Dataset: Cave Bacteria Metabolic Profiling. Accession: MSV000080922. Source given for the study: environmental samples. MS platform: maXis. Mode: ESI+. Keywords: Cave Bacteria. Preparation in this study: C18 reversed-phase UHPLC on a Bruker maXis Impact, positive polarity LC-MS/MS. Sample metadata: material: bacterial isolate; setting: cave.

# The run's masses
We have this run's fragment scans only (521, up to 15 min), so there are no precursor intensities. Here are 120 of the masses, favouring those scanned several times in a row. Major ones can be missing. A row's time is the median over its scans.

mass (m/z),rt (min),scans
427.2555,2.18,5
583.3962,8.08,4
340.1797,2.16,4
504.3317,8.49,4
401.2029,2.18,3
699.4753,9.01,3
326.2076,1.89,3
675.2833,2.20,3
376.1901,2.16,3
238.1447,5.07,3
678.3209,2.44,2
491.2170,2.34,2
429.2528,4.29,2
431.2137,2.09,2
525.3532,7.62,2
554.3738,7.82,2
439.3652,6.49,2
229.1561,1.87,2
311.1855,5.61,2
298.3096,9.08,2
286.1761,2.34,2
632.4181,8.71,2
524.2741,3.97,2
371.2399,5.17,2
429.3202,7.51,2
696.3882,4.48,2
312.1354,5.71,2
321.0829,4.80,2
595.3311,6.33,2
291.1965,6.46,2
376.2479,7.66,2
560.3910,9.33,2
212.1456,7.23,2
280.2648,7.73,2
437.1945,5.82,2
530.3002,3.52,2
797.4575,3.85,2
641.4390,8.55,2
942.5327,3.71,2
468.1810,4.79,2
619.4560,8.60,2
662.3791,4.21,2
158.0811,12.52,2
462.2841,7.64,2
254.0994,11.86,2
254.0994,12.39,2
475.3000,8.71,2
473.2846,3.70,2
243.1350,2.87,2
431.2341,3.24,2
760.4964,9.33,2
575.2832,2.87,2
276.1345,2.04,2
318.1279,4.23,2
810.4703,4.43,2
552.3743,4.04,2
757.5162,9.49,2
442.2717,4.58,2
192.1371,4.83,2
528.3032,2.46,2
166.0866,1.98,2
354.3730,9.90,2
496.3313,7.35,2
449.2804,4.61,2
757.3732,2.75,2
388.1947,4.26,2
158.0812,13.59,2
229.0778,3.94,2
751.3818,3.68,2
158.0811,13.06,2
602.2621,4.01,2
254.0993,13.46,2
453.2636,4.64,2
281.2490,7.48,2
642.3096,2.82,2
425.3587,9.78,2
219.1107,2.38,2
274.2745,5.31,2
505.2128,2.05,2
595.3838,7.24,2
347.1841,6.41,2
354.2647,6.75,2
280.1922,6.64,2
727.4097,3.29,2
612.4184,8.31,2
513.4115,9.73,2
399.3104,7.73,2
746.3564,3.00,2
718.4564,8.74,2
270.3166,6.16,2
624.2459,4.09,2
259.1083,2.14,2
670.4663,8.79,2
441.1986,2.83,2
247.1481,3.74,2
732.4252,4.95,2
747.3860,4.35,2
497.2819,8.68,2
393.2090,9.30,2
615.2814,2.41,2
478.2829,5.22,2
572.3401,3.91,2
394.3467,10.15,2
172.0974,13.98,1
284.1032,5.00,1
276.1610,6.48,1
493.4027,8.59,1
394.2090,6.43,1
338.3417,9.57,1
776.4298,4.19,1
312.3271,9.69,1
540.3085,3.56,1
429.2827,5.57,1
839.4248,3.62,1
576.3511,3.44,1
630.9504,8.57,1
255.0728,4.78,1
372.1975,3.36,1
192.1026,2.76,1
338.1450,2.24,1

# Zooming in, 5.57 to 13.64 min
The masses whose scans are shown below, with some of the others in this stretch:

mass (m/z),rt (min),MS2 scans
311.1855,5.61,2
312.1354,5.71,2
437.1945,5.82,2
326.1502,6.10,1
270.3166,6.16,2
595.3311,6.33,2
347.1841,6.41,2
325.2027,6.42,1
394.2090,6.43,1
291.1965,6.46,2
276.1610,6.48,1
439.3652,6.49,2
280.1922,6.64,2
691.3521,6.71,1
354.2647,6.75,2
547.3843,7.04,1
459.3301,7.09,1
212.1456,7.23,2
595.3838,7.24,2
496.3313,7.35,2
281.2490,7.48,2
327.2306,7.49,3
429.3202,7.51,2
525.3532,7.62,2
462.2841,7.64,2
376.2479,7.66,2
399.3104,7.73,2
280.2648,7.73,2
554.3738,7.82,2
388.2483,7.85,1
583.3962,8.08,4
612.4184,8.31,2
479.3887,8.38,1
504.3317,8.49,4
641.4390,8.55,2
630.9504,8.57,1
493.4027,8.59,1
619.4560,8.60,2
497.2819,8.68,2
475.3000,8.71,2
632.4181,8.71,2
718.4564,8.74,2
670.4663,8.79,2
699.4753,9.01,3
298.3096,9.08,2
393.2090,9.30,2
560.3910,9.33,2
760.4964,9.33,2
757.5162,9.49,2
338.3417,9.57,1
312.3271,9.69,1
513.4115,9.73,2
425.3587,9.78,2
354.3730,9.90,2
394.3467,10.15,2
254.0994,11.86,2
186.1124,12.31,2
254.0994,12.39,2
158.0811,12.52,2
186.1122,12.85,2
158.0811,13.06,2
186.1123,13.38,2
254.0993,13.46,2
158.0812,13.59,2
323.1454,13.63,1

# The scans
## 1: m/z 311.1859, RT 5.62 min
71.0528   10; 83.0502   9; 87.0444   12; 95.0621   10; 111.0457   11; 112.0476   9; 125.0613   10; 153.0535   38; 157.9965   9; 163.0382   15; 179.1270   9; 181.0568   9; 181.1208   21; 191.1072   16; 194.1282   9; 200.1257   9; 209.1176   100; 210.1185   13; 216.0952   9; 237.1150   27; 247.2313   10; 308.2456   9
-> Ion C17H27O5+, likely [M+H]+ of C17H26O5; structure open. A better scan would help confirm this. (p = 0.75).
Ranked candidates for C17H26O5 [M+H]+: COCCCOc1cc(CC(C(=O)O)C(C)C)ccc1OC, p=21%; COc1cc(OCCC(OC)OC)cc2c1CCC(C)(C)O2, p=3%; other, p=76%
Peaks: 83.0502 C5H7O+; 87.0444 C4H7O2+; 111.0457 C6H7O2+; 125.0613 C7H9O2+; 153.0535 C8H9O3+; 163.0382 C9H7O3+; 179.1270 C8H19O4+; 181.1208 C11H17O2+; 191.1072 C12H15O2+; 209.1176 C12H17O3+; 237.1150 C13H17O4+ (loss of C4H10O)

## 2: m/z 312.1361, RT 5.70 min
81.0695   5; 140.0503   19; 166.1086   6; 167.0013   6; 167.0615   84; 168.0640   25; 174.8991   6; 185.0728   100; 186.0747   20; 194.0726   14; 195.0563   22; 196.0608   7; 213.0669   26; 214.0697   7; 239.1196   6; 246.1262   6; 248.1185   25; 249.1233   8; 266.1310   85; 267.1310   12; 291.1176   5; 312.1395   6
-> [M+H]+ of C17H17N3O3; best candidate, uncertain: CC(C)C(NC(=O)c1cc2c(cn1)[nH]c1ccccc12)C(=O)O. (p = 0.55).
Ranked candidates for C17H17N3O3 [M+H]+: CC(C)C(NC(=O)c1cc2c(cn1)[nH]c1ccccc12)C(=O)O, p=55%; CC(C)C(NC(=O)c1nccc2c1[nH]c1ccccc12)C(=O)O (in silico), p=5%; other, p=40%
Peaks: 81.0695 C6H9+; 140.0503 C10H6N+; 167.0615 C11H7N2+; 185.0728 C11H9N2O+; 194.0726 C12H8N3+; 195.0563 C12H7N2O+; 213.0669 C12H9N2O2+ (loss of C5H9NO); 239.1196 C15H15N2O+ (loss of C2H3NO2); 246.1262 C13H16N3O2+ (loss of C4H2O); 248.1185 C16H14N3+ (loss of CH2O2 + H2O); 266.1310 C16H16N3O+ (loss of CH2O2)

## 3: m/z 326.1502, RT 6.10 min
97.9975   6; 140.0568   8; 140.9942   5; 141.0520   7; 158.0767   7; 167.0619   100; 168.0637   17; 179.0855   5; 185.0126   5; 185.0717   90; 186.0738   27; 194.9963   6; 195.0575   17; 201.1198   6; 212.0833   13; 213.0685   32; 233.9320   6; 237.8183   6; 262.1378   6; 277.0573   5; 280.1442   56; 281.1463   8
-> Ion C18H20N3O3+, likely [M+H]+ of C18H19N3O3; structure open. (p = 0.94).
Ranked candidates for C18H19N3O3 [M+H]+: CC(C)CC(NC(=O)c1cc2c(cn1)[nH]c1ccccc12)C(=O)O, p=51%; CCC(C)C(NC(=O)c1cc2c(cn1)[nH]c1ccccc12)C(=O)O, p=7%; other, p=42%
Peaks: 167.0619 C11H7N2+; 179.0855 C14H11+; 185.0717 C11H9N2O+; 195.0575 C12H7N2O+; 212.0833 C12H10N3O+; 280.1442 C17H18N3O+ (loss of CH2O2)

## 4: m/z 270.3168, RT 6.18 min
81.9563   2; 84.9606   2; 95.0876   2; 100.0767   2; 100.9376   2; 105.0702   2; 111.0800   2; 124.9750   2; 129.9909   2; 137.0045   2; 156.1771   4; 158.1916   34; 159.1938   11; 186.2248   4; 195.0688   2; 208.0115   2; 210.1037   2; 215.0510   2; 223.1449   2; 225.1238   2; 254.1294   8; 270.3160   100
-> Best ion formula, uncertain: C18H40N+. (p = 0.60). Likely class: Organonitrogen compounds.
Peaks: 158.1916 C10H24N+; 270.3160 C18H40N+ (precursor)

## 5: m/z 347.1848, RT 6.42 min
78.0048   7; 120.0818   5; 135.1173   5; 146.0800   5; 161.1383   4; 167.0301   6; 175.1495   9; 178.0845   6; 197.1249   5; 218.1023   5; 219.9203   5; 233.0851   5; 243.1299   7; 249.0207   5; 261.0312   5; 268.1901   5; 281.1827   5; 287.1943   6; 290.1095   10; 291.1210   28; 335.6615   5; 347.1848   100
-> Losses from the precursor: C4H8 to 291.1210. Low-mass fragments fit 146.0800 C6H12NO3+.

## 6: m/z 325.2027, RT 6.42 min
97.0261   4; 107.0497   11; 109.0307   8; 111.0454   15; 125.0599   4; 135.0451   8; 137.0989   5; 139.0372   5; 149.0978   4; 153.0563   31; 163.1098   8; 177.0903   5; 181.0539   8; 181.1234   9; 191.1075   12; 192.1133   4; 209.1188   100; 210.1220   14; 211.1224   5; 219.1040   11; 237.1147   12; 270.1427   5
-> Ion C18H29O5+, likely [M+H]+ of C18H28O5; structure open. (p = 0.92).
Peaks: 107.0497 C7H7O+; 111.0454 C6H7O2+; 125.0599 C7H9O2+; 135.0451 C8H7O2+; 149.0978 C10H13O+; 153.0563 C8H9O3+; 177.0903 C11H13O2+; 181.1234 C11H17O2+; 191.1075 C12H15O2+; 209.1188 C12H17O3+; 237.1147 C13H17O4+ (loss of C5H12O)

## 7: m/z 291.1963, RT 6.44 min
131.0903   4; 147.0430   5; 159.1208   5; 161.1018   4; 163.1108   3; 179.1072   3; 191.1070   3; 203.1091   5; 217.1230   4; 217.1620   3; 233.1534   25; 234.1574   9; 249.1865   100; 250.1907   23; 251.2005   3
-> The ion is C18H27O3+. (p = 1.00).
Ranked candidates: COC(=O)CC(O)c1cc(C(C)(C)C)c(O)c(C(C)(C)C)c1 as [M+H-H2O]+, p=8%; 1-(3,5-ditert-butyl-4-hydroxyphenyl)butane-1,3-dione, CC(=O)CC(=O)c1cc(C(C)(C)C)c(O)c(C(C)(C)C)c1 as [M+H]+, p=5%; other, p=87%
Peaks: 147.0430 C9H7O2+; 203.1091 C13H15O2+ (loss of C5H12O); 217.1230 C14H17O2+ (loss of C4H10O); 233.1534 C15H21O2+ (loss of C3H6O); 249.1865 C16H25O2+ (loss of C2H2O)

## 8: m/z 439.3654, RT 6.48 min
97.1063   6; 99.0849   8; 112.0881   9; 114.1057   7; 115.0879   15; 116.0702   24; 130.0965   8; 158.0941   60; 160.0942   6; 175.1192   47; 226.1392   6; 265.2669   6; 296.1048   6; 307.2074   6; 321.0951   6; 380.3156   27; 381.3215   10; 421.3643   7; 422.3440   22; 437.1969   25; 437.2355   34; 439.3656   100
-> A weak lead: FA 18:1 amide of arginine, C24H46N4O3, [M+H]+. (p = 0.58).
Peaks: 112.0881 C5H10N3+; 115.0879 C5H11N2O+; 116.0702 C5H10NO2+; 130.0965 C5H12N3O+; 175.1192 C6H15N4O2+; 265.2669 C17H33N2+; 380.3156 C23H42NO3+ (loss of CH5N3); 439.3656 C24H47N4O3+ (precursor)

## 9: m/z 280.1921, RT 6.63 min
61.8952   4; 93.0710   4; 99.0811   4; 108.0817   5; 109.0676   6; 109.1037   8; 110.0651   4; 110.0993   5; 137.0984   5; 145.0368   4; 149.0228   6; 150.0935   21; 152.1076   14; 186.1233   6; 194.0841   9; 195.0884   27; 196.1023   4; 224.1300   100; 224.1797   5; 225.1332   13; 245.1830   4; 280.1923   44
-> Ion C16H26NO3+, likely [M+H]+ of C16H25NO3; structure open. (p = 0.90).
Peaks: 93.0710 C7H9+; 99.0811 C6H11O+; 108.0817 C7H10N+; 149.0228 C8H5O3+; 152.1076 C9H14NO+; 224.1300 C12H18NO3+ (loss of C4H8); 280.1923 C16H26NO3+ (precursor)

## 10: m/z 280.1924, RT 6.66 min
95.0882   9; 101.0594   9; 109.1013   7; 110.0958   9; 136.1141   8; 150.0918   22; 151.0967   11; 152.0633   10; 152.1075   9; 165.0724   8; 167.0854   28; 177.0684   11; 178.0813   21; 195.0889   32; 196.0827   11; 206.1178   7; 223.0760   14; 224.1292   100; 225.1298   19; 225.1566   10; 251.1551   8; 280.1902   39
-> Ion C16H26NO3+, likely [M+H]+ of C16H25NO3; structure open. (p = 0.74).
Peaks: 101.0594 C5H9O2+; 109.1013 C8H13+; 110.0958 C7H12N+; 136.1141 C9H14N+; 150.0918 C9H12NO+; 152.1075 C9H14NO+; 167.0854 C13H11+; 206.1178 C12H16NO2+ (loss of C4H10O); 224.1292 C12H18NO3+ (loss of C4H8); 280.1902 C16H26NO3+ (precursor)

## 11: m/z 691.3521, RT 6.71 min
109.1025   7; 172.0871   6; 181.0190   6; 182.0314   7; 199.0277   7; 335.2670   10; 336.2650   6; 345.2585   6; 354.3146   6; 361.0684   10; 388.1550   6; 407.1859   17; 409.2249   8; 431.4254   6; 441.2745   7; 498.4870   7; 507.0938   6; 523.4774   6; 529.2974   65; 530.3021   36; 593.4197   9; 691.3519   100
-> Losses from the precursor: C6H10O5 to 529.2974. Low-mass fragments fit 109.1025 C8H13+.

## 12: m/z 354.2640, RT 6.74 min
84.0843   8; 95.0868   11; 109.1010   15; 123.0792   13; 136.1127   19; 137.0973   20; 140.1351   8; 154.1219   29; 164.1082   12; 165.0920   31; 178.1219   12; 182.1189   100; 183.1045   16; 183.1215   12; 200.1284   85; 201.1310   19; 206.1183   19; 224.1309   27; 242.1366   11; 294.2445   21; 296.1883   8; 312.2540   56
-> The ion is C20H36NO4+. (p = 1.00).
Peaks: 95.0868 C7H11+; 109.1010 C8H13+; 123.0792 C8H11O+; 136.1127 C9H14N+; 137.0973 C9H13O+; 154.1219 C9H16NO+; 164.1082 C10H14NO+; 165.0920 C10H13O2+; 178.1219 C11H16NO+; 182.1189 C10H16NO2+; 200.1284 C10H18NO3+; 224.1309 C12H18NO3+; 242.1366 C12H20NO4+; 294.2445 C18H32NO2+ (loss of C2H4O2); 296.1883 C16H26NO4+ (loss of C4H10); 312.2540 C18H34NO3+ (loss of C2H2O)

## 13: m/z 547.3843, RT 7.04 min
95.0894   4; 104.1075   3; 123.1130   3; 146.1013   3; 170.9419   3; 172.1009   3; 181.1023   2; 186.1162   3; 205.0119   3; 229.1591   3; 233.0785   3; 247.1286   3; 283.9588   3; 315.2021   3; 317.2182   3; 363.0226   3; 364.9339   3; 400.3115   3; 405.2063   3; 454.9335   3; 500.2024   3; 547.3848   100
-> Best ion formula, uncertain: C27H56NaO9+. This ion alone may not settle the call.

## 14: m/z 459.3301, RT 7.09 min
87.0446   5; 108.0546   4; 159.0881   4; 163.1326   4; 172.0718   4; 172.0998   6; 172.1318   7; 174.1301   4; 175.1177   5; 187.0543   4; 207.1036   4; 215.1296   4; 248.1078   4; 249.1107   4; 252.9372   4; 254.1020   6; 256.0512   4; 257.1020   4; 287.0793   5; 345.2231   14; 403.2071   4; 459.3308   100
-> Low-mass fragments fit 163.1326 C8H19O3+, 87.0446 C4H7O2+.

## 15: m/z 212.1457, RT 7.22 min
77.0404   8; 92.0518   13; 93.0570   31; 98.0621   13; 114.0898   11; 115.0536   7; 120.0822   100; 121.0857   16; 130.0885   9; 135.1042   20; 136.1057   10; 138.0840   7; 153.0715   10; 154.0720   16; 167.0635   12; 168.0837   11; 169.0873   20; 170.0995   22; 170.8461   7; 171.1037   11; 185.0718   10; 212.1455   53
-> Ion C15H18N+, likely [M+H]+ of C15H17N; structure open. A better scan would help confirm this. (p = 0.79).
Peaks: 77.0404 C6H5+; 115.0536 C9H7+ (loss of C6H11N); 120.0822 C8H10N+ (loss of C7H8); 153.0715 C12H9+ (loss of C3H9N); 212.1455 C15H18N+ (precursor)

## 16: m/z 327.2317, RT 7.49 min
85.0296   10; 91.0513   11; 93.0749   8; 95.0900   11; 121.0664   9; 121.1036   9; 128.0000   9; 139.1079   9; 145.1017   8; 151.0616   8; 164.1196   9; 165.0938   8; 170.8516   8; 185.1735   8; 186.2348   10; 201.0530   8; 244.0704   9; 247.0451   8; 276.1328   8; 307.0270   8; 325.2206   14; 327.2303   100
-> Best ion formula, uncertain: C20H32NaO2+. This ion alone may not settle the call.

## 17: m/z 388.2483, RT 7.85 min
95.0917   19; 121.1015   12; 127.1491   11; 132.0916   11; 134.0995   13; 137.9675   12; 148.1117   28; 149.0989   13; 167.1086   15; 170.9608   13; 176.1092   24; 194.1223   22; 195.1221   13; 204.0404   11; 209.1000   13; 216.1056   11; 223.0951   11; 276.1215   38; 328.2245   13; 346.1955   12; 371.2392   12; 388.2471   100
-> Losses from the precursor: C2H4O2 to 328.2245. Low-mass fragments fit 127.1491 C9H19+.

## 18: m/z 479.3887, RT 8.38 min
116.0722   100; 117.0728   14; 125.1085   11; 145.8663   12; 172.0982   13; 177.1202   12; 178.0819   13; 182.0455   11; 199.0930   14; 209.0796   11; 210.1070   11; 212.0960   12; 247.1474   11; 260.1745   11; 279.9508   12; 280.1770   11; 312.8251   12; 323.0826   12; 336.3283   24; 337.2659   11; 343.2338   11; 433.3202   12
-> Low-mass fragments fit 125.1085 C7H13N2+, 116.0722 C5H10NO2+.

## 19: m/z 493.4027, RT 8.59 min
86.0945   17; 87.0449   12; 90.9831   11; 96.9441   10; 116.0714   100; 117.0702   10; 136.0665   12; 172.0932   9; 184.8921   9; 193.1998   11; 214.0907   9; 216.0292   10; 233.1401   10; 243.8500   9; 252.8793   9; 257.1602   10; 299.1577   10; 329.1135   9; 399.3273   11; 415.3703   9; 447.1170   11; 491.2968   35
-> Low-mass fragments fit 116.0714 C5H10NO2+, 87.0449 C4H7O2+.

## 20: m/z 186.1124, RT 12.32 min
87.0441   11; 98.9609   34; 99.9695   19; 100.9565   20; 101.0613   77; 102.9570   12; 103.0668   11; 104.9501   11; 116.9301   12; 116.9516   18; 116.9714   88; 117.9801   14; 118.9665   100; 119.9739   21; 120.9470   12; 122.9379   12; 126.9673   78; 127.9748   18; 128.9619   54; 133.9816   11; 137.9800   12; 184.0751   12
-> Best ion formula, uncertain: C9H16NO3+. This spectrum alone may not be enough to confirm it. Some main peaks are unassigned, so the spectrum may be mixed.

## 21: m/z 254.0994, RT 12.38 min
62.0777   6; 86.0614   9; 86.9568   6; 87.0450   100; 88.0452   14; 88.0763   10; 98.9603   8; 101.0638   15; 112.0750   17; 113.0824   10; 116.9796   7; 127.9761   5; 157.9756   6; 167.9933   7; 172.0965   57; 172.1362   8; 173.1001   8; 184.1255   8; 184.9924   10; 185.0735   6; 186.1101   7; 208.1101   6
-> [M+Na]+ of C10H17NO5; best candidate, uncertain: 2-[acetyl(2-acetyloxyethyl)amino]ethyl acetate, CC(=O)OCCN(CCOC(C)=O)C(C)=O. A better scan would help confirm this. (p = 0.59).
Ranked candidates for C10H17NO5 [M+Na]+: 2-[acetyl(2-acetyloxyethyl)amino]ethyl acetate, CC(=O)OCCN(CCOC(C)=O)C(C)=O, p=59%; other, p=41%
Peaks: 86.0614 C4H8NO+; 87.0450 C4H7O2+; 88.0763 C4H10NO+

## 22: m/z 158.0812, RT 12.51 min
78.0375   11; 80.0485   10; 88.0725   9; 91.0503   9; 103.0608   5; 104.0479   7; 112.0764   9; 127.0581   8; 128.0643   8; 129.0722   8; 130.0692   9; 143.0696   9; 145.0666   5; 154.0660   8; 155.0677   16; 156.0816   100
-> Best ion formula, uncertain: C7H12NO3+. A better scan would help confirm this. Some main peaks are unassigned, so the spectrum may be mixed.

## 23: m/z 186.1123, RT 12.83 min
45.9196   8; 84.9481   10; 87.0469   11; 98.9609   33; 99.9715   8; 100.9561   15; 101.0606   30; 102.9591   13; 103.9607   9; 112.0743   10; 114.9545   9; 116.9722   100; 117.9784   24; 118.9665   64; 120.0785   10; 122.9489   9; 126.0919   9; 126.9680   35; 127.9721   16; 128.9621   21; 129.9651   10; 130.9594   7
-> Best ion formula, uncertain: C9H16NO3+. This spectrum alone may not be enough to confirm it. Some main peaks are unassigned, so the spectrum may be mixed.

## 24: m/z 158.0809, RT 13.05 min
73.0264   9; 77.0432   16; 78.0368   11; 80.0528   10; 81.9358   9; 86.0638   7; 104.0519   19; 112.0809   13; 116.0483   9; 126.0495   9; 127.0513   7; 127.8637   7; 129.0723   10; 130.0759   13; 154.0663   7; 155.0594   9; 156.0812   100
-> Best ion formula, uncertain: C7H12NO3+. A better scan would help confirm this. Some main peaks are unassigned, so the spectrum may be mixed.

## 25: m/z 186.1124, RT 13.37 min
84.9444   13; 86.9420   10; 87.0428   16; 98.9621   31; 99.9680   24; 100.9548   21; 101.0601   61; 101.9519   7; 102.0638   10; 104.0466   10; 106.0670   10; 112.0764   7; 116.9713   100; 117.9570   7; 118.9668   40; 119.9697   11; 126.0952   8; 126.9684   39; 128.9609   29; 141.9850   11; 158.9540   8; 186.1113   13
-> Best ion formula, uncertain: C9H16NO3+. This spectrum alone may not be enough to confirm it. Some main peaks are unassigned, so the spectrum may be mixed.

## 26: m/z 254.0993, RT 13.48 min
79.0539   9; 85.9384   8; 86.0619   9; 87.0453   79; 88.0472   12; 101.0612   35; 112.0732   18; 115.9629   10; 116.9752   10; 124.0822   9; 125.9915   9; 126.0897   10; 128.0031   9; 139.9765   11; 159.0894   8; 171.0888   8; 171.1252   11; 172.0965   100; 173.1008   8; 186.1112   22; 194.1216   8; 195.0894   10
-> [M+Na]+ of C10H17NO5; best candidate, uncertain: 2-[acetyl(2-acetyloxyethyl)amino]ethyl acetate, CC(=O)OCCN(CCOC(C)=O)C(C)=O. A better scan would help confirm this. (p = 0.59).
Ranked candidates for C10H17NO5 [M+Na]+: 2-[acetyl(2-acetyloxyethyl)amino]ethyl acetate, CC(=O)OCCN(CCOC(C)=O)C(C)=O, p=59%; other, p=41%
Peaks: 79.0539 C6H7+; 86.0619 C4H8NO+; 87.0453 C4H7O2+; 101.0612 C5H9O2+; 112.0732 C4H11NNaO+

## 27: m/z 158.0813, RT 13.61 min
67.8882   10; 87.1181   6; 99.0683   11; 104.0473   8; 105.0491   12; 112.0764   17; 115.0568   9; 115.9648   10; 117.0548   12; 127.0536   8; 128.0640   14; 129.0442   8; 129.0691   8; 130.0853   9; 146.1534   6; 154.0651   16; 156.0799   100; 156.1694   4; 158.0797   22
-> Best ion formula, uncertain: C7H12NO3+. A better scan would help confirm this. Some main peaks are unassigned, so the spectrum may be mixed.

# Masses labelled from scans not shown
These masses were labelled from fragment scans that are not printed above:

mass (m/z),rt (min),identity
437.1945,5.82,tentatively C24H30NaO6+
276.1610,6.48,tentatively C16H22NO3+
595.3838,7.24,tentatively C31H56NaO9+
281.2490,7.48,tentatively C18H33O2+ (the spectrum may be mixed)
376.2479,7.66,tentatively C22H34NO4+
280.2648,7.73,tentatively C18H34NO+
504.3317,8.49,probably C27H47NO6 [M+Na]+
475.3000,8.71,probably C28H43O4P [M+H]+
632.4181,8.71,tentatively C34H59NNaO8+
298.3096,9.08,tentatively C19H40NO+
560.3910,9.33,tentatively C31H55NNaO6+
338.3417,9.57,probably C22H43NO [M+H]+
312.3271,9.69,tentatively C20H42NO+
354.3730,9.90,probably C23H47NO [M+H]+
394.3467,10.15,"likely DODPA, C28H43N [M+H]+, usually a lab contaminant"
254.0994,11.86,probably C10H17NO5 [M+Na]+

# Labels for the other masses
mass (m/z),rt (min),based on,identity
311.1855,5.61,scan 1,probably C17H26O5 [M+H]+
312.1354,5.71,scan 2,"tentatively CC(C)C(NC(=O)c1cc2c(cn1)[nH]c1ccccc12)C(=O)O, C17H17N3O3 [M+H]+"
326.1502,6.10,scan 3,probably C18H19N3O3 [M+H]+
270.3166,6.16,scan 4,tentatively C18H40N+
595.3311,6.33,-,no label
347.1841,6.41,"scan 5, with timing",probably [M+Na]+ of the molecule that gives 325.2027 (C18H28O5)
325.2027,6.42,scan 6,probably C18H28O5 [M+H]+
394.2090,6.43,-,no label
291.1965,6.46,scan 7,C18H27O3+
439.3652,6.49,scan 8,"tentatively FA 18:1 amide of arginine, C24H46N4O3 [M+H]+"
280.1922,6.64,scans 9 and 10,probably C16H25NO3 [M+H]+
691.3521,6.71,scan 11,no label
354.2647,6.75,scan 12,C20H36NO4+
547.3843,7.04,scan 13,tentatively C27H56NaO9+
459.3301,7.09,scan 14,no label
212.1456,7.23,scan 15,probably C15H17N [M+H]+
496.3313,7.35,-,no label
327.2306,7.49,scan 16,tentatively C20H32NaO2+
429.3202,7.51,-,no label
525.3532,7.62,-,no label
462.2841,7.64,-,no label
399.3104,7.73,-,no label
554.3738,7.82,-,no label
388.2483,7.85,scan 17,no label
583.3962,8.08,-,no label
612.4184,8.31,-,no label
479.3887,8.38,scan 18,no label
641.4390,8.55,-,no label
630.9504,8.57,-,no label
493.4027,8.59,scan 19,no label
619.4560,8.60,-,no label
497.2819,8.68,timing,probably [M+Na]+ of the molecule that gives 475.3000 (C28H43O4P)
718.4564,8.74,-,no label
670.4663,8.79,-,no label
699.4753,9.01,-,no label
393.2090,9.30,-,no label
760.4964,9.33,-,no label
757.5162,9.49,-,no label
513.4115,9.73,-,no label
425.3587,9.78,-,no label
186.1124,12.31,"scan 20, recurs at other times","tentatively C9H16NO3+ (the spectrum may be mixed) (perhaps background, or a peak's tail)"
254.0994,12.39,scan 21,"tentatively 2-[acetyl(2-acetyloxyethyl)amino]ethyl acetate, C10H17NO5 [M+Na]+, usually a lab contaminant"
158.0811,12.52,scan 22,tentatively C7H12NO3+ (the spectrum may be mixed)
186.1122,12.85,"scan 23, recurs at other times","tentatively C9H16NO3+ (the spectrum may be mixed) (perhaps background, or a peak's tail)"
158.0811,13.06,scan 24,tentatively C7H12NO3+ (the spectrum may be mixed)
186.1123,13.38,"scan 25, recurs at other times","tentatively C9H16NO3+ (the spectrum may be mixed) (perhaps background, or a peak's tail)"
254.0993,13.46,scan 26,"tentatively 2-[acetyl(2-acetyloxyethyl)amino]ethyl acetate, C10H17NO5 [M+Na]+, usually a lab contaminant"
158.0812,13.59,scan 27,tentatively C7H12NO3+ (the spectrum may be mixed)
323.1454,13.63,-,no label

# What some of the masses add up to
- At 6.42 min, 2 masses probably come from one molecule, C18H28O5: 325.2027 [M+H]+ and 347.1841 [M+Na]+.
- At 8.71 min, 2 masses probably come from one molecule, C28H43O4P: 475.3000 [M+H]+ and 497.2819 [M+Na]+.